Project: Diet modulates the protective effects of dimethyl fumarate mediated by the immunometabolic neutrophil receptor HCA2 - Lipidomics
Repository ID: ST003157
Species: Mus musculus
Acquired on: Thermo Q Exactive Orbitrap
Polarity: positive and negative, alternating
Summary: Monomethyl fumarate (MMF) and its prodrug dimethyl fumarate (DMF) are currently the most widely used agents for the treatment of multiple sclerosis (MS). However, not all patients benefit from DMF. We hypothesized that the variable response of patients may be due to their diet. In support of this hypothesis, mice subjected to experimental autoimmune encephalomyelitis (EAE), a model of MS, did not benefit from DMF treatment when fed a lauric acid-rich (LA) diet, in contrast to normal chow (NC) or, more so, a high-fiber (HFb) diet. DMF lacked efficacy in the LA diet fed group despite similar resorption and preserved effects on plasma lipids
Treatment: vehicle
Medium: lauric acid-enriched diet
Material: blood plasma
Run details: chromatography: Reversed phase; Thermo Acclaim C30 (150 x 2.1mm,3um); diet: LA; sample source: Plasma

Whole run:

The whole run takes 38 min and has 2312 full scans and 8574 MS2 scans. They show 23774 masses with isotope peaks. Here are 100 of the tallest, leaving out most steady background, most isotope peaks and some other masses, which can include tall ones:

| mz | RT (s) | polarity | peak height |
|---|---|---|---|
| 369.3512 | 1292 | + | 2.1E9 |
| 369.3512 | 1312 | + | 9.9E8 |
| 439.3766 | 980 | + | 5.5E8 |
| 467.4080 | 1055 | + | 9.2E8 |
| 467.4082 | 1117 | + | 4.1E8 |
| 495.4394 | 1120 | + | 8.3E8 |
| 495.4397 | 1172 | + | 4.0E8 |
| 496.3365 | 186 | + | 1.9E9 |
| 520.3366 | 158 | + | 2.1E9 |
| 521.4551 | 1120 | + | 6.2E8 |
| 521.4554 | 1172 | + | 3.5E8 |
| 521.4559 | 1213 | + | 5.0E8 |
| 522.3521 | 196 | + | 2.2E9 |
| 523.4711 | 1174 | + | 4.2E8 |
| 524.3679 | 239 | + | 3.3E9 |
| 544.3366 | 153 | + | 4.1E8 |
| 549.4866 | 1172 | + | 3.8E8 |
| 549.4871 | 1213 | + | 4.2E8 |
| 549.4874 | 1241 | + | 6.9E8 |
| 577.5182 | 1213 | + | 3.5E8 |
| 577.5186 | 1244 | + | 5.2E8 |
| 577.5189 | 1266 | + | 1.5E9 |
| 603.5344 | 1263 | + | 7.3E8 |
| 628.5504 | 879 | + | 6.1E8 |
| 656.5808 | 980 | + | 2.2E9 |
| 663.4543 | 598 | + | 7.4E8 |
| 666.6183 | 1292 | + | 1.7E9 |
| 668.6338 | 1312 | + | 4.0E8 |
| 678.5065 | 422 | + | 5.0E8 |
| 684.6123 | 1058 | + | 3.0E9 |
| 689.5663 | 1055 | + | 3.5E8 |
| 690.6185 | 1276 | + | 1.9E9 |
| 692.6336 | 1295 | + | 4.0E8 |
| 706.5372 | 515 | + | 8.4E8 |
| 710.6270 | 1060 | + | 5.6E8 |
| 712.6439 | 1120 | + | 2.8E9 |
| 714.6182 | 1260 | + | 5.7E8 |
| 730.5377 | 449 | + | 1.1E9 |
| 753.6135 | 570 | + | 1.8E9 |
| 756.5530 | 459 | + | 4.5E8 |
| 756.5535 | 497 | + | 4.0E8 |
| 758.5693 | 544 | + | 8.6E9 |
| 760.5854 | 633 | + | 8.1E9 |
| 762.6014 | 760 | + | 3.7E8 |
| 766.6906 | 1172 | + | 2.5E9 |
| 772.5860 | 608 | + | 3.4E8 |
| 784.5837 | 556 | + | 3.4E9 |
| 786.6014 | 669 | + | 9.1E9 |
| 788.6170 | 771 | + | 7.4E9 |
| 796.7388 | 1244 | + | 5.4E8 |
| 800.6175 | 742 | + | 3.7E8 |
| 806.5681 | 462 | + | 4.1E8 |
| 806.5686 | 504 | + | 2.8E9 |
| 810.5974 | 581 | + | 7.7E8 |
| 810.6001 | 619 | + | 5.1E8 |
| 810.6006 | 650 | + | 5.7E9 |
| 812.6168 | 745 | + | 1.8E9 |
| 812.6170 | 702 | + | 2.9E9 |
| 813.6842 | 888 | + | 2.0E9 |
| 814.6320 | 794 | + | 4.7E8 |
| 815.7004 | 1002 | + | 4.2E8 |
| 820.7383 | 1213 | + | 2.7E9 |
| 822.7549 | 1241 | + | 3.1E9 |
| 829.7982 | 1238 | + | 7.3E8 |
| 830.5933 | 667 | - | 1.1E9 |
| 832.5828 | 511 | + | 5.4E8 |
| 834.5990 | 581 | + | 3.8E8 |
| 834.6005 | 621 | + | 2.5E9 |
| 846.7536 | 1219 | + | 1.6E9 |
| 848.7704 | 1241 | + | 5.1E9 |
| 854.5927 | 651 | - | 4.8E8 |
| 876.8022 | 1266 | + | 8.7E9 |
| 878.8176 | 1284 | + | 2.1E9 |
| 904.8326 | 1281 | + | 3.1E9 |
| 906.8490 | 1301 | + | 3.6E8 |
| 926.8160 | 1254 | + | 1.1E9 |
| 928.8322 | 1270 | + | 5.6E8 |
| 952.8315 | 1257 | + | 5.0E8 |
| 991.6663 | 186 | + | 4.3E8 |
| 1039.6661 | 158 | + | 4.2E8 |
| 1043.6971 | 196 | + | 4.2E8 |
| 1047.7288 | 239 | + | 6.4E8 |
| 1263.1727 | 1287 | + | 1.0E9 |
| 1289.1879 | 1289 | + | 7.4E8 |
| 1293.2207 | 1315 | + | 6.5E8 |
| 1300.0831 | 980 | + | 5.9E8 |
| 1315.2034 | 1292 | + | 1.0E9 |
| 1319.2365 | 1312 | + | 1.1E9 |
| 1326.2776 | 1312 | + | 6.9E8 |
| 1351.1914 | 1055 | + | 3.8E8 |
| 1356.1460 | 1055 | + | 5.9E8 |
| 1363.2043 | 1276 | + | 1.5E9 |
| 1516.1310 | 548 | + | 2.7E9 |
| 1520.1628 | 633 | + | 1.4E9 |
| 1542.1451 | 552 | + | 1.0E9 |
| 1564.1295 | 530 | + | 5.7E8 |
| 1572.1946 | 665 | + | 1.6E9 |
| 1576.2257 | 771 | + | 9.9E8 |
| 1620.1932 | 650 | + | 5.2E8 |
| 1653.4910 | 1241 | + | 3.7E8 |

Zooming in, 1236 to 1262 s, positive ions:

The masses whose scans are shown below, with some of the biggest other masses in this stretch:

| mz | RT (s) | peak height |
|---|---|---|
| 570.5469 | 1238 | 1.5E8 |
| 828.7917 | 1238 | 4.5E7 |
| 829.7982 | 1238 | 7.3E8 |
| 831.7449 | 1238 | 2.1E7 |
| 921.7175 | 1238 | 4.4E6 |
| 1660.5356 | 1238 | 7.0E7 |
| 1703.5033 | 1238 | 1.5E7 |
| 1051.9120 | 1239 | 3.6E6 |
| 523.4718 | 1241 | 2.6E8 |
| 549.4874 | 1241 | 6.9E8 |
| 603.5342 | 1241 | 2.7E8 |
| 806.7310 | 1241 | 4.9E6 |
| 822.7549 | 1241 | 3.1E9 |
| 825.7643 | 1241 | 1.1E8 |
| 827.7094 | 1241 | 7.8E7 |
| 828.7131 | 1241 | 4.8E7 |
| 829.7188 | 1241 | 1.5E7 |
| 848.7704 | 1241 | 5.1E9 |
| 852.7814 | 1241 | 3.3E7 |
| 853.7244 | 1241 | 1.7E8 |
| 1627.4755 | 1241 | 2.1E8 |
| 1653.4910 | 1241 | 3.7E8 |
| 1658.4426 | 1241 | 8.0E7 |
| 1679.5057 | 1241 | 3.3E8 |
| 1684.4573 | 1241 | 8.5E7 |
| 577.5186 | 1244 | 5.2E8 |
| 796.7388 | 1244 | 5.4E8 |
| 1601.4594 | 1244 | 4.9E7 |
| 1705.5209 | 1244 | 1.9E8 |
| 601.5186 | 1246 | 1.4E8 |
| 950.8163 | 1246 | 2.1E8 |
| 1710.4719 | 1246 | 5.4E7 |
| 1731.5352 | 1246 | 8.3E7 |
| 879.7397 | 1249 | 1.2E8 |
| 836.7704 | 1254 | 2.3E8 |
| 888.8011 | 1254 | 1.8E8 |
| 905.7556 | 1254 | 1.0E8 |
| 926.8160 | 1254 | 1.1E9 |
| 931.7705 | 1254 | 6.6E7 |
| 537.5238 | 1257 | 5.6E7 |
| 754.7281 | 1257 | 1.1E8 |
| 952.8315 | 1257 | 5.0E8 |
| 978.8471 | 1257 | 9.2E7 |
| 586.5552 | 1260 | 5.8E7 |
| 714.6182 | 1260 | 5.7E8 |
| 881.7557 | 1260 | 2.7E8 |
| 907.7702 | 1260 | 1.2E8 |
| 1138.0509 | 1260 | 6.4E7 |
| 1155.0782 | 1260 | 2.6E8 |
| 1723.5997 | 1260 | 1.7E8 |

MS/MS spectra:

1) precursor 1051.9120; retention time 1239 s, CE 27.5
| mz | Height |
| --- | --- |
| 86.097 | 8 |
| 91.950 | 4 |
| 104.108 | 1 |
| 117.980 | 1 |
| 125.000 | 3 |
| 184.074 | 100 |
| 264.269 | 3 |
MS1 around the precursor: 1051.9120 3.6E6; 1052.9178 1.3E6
Likely formula C63H120NO7P ([M+NH4]+, ion C63H124N2O7P+). (p = 0.72).
Possible structures for C63H123N2O7P [M+H]+ (probability): CCCCCCCCC=CCCCCCCCCCCCCCC(=O)OC(C=CCCCCCCCCCCCCC)C(COP(=O)([O-])OCC[N+](C)(C)C)NC(=O)CCCCCCCCCCCCCCC: 0.06 | CCCCCCCCC=CCCCCCCCCCCCC(=O)OC(C=CCCCCCCCCCCCCC)C(COP(=O)([O-])OCC[N+](C)(C)C)NC(=O)CCCCCCCCCCCCCCCCC: 0.04 | something else: 0.90
Peak assignments: 184.074: C5H15NO4P+ | 86.097: C5H12N+

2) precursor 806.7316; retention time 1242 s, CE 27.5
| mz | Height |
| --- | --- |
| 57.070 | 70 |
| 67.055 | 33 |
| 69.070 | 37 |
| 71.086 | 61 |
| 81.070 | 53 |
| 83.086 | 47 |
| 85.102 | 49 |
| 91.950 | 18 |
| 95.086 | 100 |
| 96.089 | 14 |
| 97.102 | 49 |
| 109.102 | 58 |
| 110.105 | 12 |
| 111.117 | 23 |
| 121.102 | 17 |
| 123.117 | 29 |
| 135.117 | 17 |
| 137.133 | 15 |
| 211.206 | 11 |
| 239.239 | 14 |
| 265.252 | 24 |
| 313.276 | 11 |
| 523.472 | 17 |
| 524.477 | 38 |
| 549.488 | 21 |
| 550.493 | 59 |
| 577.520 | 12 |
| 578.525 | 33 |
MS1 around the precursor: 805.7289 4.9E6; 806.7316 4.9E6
Best ion formula, uncertain: C50H96NO6+. (p = 0.56).
Peak assignments: 577.520: C37H69O4+ | 549.488: C35H65O4+ | 523.472: C33H63O4+ | 313.276: C19H37O3+ | 265.252: C18H33O+ | 239.239: C16H31O+ | 211.206: C14H27O+ | 137.133: C10H17+ | 135.117: C10H15+ | 123.117: C9H15+ | 121.102: C9H13+ | 111.117: C8H15+ | 109.102: C8H13+ | 97.102: C7H13+ | 95.086: C7H11+ | 85.102: C6H13+ | 83.086: C6H11+ | 81.070: C6H9+ | 71.086: C5H11+ | 69.070: C5H9+ | 67.055: C5H7+ | 57.070: C4H9+

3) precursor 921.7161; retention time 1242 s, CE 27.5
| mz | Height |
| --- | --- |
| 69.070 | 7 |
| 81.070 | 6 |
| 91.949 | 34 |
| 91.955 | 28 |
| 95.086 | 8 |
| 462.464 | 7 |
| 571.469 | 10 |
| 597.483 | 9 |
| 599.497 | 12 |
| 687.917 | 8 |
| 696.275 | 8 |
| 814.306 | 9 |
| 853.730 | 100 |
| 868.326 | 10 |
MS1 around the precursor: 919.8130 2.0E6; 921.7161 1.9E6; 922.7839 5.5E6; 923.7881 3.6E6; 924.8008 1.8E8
Small ions: 95.086 C7H11+, 81.070 C6H9+, 69.070 C5H9+.

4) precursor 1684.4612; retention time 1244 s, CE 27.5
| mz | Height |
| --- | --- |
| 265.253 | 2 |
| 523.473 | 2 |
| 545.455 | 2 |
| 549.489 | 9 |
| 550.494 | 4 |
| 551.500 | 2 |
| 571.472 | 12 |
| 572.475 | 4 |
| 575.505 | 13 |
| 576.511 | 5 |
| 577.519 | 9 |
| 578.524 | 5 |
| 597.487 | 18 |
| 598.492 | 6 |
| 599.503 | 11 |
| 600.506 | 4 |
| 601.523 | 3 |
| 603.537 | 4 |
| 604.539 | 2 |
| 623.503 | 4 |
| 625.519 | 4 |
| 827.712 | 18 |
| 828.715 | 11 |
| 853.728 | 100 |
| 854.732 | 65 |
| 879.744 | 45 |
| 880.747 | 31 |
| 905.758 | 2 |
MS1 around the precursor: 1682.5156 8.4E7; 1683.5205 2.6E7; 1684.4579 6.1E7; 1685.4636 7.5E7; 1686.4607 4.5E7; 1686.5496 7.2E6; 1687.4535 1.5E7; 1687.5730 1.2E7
The ion is C106H196NaO12+. Another ion of the same compound would help confirm this. Some main peaks are unassigned, so the spectrum may be mixed.

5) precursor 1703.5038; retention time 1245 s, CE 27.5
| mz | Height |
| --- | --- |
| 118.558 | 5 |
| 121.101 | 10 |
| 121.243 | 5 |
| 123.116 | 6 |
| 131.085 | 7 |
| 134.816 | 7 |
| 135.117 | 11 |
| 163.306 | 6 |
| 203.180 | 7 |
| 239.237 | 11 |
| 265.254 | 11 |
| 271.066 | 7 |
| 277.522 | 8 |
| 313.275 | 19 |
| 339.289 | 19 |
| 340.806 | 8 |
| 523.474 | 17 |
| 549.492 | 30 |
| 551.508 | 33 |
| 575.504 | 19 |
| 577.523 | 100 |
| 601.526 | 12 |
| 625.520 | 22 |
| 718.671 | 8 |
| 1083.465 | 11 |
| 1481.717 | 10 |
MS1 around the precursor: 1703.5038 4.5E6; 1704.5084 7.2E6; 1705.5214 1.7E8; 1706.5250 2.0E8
Best ion formula, uncertain: C108H200NO12+. Another ion of the same compound would help confirm this. Some main peaks are unassigned, so the spectrum may be mixed.

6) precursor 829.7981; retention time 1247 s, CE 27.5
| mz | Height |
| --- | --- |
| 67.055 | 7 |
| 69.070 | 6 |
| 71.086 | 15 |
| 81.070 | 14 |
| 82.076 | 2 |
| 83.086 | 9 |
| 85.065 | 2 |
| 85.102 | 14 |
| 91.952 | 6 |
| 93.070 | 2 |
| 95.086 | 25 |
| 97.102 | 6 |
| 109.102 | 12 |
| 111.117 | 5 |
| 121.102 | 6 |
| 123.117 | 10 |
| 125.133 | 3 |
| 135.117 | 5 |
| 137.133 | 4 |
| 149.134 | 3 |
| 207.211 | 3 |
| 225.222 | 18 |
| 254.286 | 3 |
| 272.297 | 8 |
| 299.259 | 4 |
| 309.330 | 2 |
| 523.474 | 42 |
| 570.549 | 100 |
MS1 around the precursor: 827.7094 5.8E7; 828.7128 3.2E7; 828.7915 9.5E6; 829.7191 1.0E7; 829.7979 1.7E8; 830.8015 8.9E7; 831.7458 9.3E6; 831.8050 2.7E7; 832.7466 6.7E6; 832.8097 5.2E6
Small ions: 135.117 C10H15+, 123.117 C9H15+, 121.102 C9H13+, 111.117 C8H15+, 109.102 C8H13+, 97.102 C7H13+, 95.086 C7H11+, 85.102 C6H13+, 83.086 C6H11+, 81.070 C6H9+, 71.086 C5H11+, 69.070 C5H9+, 67.055 C5H7+.

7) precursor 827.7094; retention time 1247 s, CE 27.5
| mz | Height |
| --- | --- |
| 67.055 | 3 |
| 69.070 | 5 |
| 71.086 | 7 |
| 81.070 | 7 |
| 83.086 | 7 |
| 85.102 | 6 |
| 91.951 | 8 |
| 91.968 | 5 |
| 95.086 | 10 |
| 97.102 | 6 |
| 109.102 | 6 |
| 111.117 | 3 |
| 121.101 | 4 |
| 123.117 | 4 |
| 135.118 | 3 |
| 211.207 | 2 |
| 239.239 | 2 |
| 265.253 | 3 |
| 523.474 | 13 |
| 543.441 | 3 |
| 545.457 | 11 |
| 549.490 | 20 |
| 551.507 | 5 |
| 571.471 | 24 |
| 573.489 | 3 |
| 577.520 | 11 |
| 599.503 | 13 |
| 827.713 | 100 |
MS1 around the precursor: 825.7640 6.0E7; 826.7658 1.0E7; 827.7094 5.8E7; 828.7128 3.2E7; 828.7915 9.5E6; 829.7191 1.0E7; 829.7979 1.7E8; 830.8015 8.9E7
Likely formula C51H96O6 ([M+Na]+, ion C51H96NaO6+). (p = 0.93).
Peak assignments: 827.713: C51H96NaO6+ (precursor) | 599.503: C37H68NaO4+ | 571.471: C35H64NaO4+ | 543.441: C33H60NaO4+ | 265.253: C18H33O+ | 239.239: C16H31O+ | 211.207: C14H27O+ | 135.118: C10H15+ | 123.117: C9H15+ | 121.101: C9H13+ | 111.117: C8H15+ | 109.102: C8H13+ | 97.102: C7H13+ | 95.086: C7H11+ | 85.102: C6H13+ | 83.086: C6H11+ | 81.070: C6H9+ | 71.086: C5H11+ | 69.070: C5H9+ | 67.055: C5H7+

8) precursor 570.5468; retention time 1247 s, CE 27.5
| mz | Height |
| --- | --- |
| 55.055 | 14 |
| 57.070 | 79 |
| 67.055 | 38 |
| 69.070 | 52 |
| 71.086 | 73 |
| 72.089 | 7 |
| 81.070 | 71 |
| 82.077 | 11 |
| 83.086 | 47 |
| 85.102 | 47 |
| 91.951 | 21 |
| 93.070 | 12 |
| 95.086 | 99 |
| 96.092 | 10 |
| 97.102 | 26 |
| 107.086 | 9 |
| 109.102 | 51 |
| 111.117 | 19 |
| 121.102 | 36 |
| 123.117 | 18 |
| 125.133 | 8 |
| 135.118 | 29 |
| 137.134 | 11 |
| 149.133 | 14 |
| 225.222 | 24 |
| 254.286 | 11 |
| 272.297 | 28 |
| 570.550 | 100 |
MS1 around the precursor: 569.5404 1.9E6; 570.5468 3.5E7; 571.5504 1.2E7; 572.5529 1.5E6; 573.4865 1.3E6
Ranked ion formulas (unconfirmed): C35H72NO4+ 0.82. Assuming C35H72NO4+: fragments: 272.297 C17H38NO+, 254.286 C17H36N+, 225.222 C15H29O+, 149.133 C11H17+, 137.134 C10H17+, 135.118 C10H15+, 125.133 C9H17+, 123.117 C9H15+, 121.102 C9H13+, 111.117 C8H15+, 109.102 C8H13+, 107.086 C8H11+, 97.102 C7H13+, 95.086 C7H11+, 93.070 C7H9+, 85.102 C6H13+, 83.086 C6H11+, 81.070 C6H9+, 71.086 C5H11+, 69.070 C5H9+, 67.055 C5H7+, 57.070 C4H9+, 55.055 C4H7+.

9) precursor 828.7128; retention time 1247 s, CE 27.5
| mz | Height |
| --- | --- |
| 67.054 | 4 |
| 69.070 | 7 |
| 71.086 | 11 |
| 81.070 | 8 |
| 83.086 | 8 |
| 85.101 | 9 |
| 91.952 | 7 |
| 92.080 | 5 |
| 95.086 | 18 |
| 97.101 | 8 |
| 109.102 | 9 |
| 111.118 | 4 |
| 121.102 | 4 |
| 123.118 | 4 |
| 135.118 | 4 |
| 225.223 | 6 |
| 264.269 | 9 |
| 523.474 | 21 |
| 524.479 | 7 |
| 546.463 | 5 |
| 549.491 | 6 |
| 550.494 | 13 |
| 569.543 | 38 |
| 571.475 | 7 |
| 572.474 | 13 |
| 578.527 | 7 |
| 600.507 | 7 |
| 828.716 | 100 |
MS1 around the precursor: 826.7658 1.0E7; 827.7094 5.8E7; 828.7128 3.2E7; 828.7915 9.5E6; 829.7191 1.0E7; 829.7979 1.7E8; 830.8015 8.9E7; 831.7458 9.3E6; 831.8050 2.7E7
Best ion formula, uncertain: C51H96NaO6+. What was isolated is the M+1 isotope of that ion. (p = 0.89)

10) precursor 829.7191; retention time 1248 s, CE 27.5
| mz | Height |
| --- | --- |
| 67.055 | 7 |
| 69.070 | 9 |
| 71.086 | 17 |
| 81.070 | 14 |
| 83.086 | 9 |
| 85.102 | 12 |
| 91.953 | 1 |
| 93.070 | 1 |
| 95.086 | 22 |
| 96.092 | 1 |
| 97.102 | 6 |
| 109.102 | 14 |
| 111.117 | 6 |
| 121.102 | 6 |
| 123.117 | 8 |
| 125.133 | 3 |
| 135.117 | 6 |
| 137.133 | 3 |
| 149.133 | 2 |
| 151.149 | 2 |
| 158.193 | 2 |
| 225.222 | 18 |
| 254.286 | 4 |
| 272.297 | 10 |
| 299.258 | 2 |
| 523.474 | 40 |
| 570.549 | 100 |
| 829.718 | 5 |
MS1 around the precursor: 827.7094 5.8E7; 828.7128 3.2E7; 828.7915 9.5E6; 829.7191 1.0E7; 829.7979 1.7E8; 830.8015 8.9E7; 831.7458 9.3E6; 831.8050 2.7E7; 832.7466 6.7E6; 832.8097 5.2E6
Small ions: 135.117 C10H15+, 123.117 C9H15+, 121.102 C9H13+, 111.117 C8H15+, 109.102 C8H13+, 97.102 C7H13+, 95.086 C7H11+, 85.102 C6H13+, 83.086 C6H11+, 81.070 C6H9+, 71.086 C5H11+, 69.070 C5H9+, 67.055 C5H7+. The spectrum may be mixed.

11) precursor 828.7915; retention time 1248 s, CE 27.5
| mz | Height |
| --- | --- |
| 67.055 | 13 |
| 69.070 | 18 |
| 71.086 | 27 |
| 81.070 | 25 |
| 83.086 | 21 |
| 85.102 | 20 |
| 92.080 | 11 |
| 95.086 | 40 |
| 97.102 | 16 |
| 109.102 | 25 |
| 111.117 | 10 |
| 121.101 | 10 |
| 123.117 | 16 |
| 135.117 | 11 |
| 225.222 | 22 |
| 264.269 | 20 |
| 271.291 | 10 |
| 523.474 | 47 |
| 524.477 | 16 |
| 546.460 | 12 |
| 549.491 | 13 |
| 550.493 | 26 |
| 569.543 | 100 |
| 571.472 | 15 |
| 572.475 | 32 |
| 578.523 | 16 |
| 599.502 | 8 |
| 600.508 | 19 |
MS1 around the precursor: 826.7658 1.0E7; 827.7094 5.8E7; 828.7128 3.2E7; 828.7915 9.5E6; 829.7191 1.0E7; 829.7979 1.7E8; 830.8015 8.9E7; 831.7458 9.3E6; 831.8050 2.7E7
Small ions: 135.117 C10H15+, 123.117 C9H15+, 121.101 C9H13+, 111.117 C8H15+, 109.102 C8H13+, 97.102 C7H13+, 95.086 C7H11+, 85.102 C6H13+, 83.086 C6H11+, 81.070 C6H9+, 71.086 C5H11+, 69.070 C5H9+, 67.055 C5H7+. The spectrum may be mixed.

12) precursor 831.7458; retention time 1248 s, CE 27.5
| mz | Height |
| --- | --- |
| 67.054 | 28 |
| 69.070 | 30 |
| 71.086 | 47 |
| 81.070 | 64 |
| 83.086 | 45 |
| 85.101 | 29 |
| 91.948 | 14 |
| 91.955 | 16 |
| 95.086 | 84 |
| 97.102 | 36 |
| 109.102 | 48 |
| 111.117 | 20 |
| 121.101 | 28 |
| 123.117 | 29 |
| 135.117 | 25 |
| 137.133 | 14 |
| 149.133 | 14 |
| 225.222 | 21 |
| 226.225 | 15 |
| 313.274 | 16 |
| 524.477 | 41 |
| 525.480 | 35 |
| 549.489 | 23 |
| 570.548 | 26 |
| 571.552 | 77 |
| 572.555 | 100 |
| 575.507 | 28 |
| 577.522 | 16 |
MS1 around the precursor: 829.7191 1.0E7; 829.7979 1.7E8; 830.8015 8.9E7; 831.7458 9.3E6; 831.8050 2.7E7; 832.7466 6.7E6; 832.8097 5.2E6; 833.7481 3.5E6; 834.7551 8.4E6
Small ions: 149.133 C11H17+, 137.133 C10H17+, 135.117 C10H15+, 123.117 C9H15+, 121.101 C9H13+, 111.117 C8H15+, 109.102 C8H13+, 97.102 C7H13+, 95.086 C7H11+, 85.101 C6H13+, 83.086 C6H11+, 81.070 C6H9+, 71.086 C5H11+, 69.070 C5H9+, 67.054 C5H7+. The spectrum may be mixed.

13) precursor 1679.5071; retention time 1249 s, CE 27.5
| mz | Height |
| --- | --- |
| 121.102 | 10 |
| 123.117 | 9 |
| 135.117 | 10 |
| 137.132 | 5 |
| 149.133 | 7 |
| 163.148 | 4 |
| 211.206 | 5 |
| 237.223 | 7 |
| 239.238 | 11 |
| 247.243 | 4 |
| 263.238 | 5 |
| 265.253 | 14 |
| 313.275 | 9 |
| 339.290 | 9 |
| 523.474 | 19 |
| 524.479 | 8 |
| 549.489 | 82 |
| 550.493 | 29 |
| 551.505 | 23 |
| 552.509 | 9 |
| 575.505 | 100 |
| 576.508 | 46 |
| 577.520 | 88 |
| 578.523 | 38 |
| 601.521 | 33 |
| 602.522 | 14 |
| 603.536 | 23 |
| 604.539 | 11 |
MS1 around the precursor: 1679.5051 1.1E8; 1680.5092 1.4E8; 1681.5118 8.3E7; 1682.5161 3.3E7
The ion is C106H200NO12+. Another ion of the same compound would help confirm this. Some main peaks are unassigned, so the spectrum may be mixed.

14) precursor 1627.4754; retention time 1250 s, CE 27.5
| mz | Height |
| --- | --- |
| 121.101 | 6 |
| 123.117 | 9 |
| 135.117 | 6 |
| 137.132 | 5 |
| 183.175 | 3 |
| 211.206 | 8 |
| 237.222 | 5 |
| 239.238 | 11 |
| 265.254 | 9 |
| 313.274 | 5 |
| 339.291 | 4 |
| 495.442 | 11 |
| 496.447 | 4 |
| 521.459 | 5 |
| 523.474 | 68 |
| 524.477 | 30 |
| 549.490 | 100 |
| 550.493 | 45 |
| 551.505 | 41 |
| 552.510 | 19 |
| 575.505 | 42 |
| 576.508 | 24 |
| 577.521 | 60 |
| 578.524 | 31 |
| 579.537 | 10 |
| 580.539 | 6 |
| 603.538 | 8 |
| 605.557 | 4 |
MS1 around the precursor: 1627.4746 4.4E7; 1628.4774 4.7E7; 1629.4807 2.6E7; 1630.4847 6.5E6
The ion is C102H196NO12+. Another ion of the same compound would help confirm this. Some main peaks are unassigned, so the spectrum may be mixed.

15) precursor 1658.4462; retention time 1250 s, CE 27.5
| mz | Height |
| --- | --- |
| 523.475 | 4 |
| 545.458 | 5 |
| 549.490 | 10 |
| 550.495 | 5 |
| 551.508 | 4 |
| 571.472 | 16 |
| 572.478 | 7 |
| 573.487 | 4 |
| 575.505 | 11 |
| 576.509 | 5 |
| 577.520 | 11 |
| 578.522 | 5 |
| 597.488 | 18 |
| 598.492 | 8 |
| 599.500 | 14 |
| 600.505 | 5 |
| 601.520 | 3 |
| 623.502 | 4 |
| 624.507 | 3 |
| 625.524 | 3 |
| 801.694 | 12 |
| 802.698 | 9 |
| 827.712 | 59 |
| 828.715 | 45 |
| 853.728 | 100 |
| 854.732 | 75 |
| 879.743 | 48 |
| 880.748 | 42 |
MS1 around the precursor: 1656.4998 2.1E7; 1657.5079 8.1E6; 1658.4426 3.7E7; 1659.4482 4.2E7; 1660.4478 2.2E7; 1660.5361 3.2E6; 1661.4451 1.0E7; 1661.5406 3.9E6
Best ion formula, uncertain: C106H193O12+. Another ion of the same compound would help confirm this. Some main peaks are unassigned, so the spectrum may be mixed.

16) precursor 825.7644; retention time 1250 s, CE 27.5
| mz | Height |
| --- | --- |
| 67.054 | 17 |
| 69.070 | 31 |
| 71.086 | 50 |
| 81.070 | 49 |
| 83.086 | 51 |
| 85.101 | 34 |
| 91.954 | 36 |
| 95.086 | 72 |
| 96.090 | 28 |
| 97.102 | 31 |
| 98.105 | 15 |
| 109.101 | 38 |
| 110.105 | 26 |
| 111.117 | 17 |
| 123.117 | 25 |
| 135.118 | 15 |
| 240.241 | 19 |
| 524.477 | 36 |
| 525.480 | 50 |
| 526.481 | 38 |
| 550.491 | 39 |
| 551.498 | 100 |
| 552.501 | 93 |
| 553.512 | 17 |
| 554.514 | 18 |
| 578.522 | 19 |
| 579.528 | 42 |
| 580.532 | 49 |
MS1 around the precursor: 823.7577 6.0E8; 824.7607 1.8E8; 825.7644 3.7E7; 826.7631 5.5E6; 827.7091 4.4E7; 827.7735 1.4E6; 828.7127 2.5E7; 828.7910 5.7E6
Best ion formula, uncertain: C50H101N2O6+. Another ion of the same compound would help confirm this. (p = 0.89).
Peak assignments: 580.532: C36H70NO4+ | 554.514: C34H68NO4+ | 552.501: C34H66NO4+ | 526.481: C32H64NO4+ | 135.118: C10H15+ | 123.117: C9H15+ | 111.117: C8H15+ | 109.101: C8H13+ | 97.102: C7H13+ | 95.086: C7H11+ | 85.101: C6H13+ | 83.086: C6H11+ | 81.070: C6H9+ | 71.086: C5H11+ | 69.070: C5H9+ | 67.054: C5H7+

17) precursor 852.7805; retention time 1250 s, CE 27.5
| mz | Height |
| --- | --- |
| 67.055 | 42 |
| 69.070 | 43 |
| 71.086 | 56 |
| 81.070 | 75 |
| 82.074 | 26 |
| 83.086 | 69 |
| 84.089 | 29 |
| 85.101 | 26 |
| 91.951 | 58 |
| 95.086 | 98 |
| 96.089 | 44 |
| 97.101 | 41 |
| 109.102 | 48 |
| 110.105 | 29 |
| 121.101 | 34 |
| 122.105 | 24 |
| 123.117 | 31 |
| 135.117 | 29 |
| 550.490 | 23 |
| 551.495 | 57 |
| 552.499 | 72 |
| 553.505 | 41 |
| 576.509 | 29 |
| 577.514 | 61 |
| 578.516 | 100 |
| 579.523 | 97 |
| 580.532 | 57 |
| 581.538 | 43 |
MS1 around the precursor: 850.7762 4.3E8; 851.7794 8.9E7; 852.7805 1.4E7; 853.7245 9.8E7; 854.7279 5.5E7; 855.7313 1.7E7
Small ions: 135.117 C10H15+, 123.117 C9H15+, 121.101 C9H13+, 109.102 C8H13+, 97.101 C7H13+, 95.086 C7H11+, 85.101 C6H13+, 83.086 C6H11+, 81.070 C6H9+, 71.086 C5H11+, 69.070 C5H9+, 67.055 C5H7+.

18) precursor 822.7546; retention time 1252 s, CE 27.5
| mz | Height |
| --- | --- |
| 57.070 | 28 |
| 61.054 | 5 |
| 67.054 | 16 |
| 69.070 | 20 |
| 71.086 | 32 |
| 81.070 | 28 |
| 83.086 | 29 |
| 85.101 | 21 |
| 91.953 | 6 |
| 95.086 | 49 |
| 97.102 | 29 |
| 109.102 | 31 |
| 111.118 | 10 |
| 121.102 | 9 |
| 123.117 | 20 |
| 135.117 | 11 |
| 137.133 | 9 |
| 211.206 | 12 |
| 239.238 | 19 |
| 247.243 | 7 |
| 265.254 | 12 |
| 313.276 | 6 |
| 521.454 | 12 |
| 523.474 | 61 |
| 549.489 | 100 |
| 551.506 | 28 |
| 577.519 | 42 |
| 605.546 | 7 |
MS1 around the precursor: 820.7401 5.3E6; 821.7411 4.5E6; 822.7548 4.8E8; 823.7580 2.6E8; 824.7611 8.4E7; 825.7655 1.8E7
Appears at about the same time as scan 7, and the two masses fit one molecule, C51H96O6, as [M+Na]+ there and [M+NH4]+ here. Lipid: TG 48:1 (C51H96O6, [M+NH4]+).
Peak assignments: 577.519: C37H69O4+ | 551.506: C35H67O4+ | 549.489: C35H65O4+ | 523.474: C33H63O4+ | 521.454: C33H61O4+ | 313.276: C19H37O3+ | 265.254: C18H33O+ | 247.243: C18H31+ | 239.238: C16H31O+ | 211.206: C14H27O+ | 137.133: C10H17+ | 135.117: C10H15+ | 123.117: C9H15+ | 121.102: C9H13+ | 111.118: C8H15+ | 109.102: C8H13+ | 97.102: C7H13+ | 95.086: C7H11+ | 85.101: C6H13+ | 83.086: C6H11+ | 81.070: C6H9+ | 71.086: C5H11+ | 69.070: C5H9+ | 67.054: C5H7+ | 57.070: C4H9+

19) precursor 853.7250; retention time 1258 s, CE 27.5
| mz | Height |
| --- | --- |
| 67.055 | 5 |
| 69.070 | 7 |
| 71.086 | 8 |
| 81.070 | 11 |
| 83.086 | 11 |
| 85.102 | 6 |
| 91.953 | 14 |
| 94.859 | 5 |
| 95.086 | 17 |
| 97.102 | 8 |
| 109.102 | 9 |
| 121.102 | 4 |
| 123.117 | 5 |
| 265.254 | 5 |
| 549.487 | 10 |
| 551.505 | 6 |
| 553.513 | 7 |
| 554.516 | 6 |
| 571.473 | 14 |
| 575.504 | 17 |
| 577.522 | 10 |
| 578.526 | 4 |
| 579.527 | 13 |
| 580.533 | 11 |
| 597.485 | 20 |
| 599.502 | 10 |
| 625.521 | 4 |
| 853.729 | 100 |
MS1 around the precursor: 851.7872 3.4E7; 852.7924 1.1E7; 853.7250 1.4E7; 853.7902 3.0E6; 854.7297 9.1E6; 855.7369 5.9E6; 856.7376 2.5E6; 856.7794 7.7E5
Likely formula C53H98O6 ([M+Na]+, ion C53H98NaO6+). (p = 0.89). Likely class: Glycerolipids. This scan alone may not settle the call.
Peak assignments: 853.729: C53H98NaO6+ (precursor) | 625.521: C39H70NaO4+ | 597.485: C37H66NaO4+ | 265.254: C18H33O+ | 123.117: C9H15+ | 121.102: C9H13+ | 109.102: C8H13+ | 97.102: C7H13+ | 95.086: C7H11+ | 85.102: C6H13+ | 83.086: C6H11+ | 81.070: C6H9+ | 71.086: C5H11+ | 69.070: C5H9+ | 67.055: C5H7+

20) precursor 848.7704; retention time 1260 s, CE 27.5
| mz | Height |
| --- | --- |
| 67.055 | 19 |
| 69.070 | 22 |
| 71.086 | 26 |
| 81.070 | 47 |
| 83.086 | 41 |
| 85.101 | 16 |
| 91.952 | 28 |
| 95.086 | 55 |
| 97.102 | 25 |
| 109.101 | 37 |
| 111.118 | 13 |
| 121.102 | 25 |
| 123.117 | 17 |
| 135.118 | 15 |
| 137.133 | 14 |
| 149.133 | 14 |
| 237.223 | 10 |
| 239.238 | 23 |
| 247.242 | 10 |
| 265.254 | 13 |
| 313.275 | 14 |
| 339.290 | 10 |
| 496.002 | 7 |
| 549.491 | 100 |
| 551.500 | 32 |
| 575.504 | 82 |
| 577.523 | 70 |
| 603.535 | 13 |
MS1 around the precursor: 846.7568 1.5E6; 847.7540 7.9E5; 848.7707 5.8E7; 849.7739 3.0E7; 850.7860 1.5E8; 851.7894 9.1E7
Appears at about the same time as scan 19, and the two masses fit one molecule, C53H98O6, as [M+Na]+ there and [M+NH4]+ here. triacylglycerol; TG 50:2; C53H98O6; [M+NH4]+.
Peak assignments: 603.535: C39H71O4+ | 577.523: C37H69O4+ | 575.504: C37H67O4+ | 549.491: C35H65O4+ | 339.290: C21H39O3+ | 313.275: C19H37O3+ | 265.254: C18H33O+ | 247.242: C18H31+ | 239.238: C16H31O+ | 237.223: C16H29O+ | 149.133: C11H17+ | 137.133: C10H17+ | 135.118: C10H15+ | 123.117: C9H15+ | 121.102: C9H13+ | 111.118: C8H15+ | 109.101: C8H13+ | 97.102: C7H13+ | 95.086: C7H11+ | 85.101: C6H13+ | 83.086: C6H11+ | 81.070: C6H9+ | 71.086: C5H11+ | 69.070: C5H9+ | 67.055: C5H7+

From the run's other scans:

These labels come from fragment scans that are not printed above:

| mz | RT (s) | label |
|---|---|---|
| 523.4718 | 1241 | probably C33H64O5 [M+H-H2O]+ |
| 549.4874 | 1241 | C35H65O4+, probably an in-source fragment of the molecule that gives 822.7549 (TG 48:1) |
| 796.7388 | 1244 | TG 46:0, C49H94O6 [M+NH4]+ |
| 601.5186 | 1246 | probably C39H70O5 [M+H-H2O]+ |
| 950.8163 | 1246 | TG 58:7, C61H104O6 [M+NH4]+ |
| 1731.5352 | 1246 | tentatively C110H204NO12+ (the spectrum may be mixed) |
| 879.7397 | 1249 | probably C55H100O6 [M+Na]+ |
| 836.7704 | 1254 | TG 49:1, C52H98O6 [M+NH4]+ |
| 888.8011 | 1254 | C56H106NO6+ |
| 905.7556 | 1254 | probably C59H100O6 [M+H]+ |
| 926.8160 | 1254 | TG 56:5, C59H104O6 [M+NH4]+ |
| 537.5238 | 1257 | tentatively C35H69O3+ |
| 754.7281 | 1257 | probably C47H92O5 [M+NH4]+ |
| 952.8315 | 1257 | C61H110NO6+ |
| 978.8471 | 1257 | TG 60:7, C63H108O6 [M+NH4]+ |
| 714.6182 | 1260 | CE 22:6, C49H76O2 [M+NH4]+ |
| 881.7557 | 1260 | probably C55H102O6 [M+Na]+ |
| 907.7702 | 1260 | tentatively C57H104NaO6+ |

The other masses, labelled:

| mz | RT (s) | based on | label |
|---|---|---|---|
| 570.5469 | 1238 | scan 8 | unknown |
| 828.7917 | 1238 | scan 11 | unknown |
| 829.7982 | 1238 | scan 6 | unknown |
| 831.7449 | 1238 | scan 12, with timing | probably [M+H]+ of the molecule that gives 848.7704 (TG 50:2) |
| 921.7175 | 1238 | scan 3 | unknown |
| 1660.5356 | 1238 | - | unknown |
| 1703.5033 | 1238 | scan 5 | tentatively C108H200NO12+ (the spectrum may be mixed) |
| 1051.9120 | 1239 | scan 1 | probably C63H120NO7P [M+NH4]+ |
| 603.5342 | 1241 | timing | probably an in-source fragment of the molecule that gives 848.7704 (TG 50:2) |
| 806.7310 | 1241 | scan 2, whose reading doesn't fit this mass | unknown |
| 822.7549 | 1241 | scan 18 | TG 48:1, C51H96O6 [M+NH4]+ |
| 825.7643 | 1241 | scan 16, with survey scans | probably an isotope peak of 822.7549, and not the ion that its scan alone suggests |
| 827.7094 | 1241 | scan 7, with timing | probably [M+Na]+ of the molecule that gives 822.7549 (TG 48:1) |
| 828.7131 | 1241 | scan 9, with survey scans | probably an isotope peak of 827.7094 |
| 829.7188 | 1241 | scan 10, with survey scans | probably an isotope peak of 827.7094 |
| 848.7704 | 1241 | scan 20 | TG 50:2, C53H98O6 [M+NH4]+ |
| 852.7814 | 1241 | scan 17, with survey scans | probably an isotope peak of 848.7704 |
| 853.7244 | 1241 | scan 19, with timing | probably [M+Na]+ of the molecule that gives 848.7704 (TG 50:2) |
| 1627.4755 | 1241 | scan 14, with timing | probably [2M+NH4]+ of the molecule that gives 822.7549 (TG 48:1) |
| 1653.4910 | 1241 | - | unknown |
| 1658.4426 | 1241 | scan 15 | tentatively C106H193O12+ (the spectrum may be mixed) |
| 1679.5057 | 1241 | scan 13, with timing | probably [2M+NH4]+ of the molecule that gives 848.7704 (TG 50:2) |
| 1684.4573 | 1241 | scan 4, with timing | probably [2M+Na]+ of the molecule that gives 848.7704 (TG 50:2) |
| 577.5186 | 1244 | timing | probably an in-source fragment of the molecule that gives 822.7549 (TG 48:1) |
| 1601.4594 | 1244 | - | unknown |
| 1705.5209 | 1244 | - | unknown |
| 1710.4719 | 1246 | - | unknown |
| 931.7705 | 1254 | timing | probably [M+Na]+ of the molecule that gives 926.8160 (TG 56:5) |
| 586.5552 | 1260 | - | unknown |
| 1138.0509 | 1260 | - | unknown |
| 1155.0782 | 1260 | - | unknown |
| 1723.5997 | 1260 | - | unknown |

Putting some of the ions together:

- At 1241 s, 6 masses probably come from one molecule, TG 50:2 (C53H98O6): 848.7704 [M+NH4]+, 831.7449 [M+H]+, 853.7244 [M+Na]+, 1684.4573 [2M+Na]+, 1679.5057 [2M+NH4]+ and 603.5342 fragment.
- At 1241 s, 5 masses probably come from one molecule, TG 48:1 (C51H96O6): 822.7549 [M+NH4]+, 827.7094 [M+Na]+, 1627.4755 [2M+NH4]+, 549.4874 fragment and 577.5186 fragment.
- At 1254 s, 2 masses probably come from one molecule, TG 56:5 (C59H104O6): 926.8160 [M+NH4]+ and 931.7705 [M+Na]+.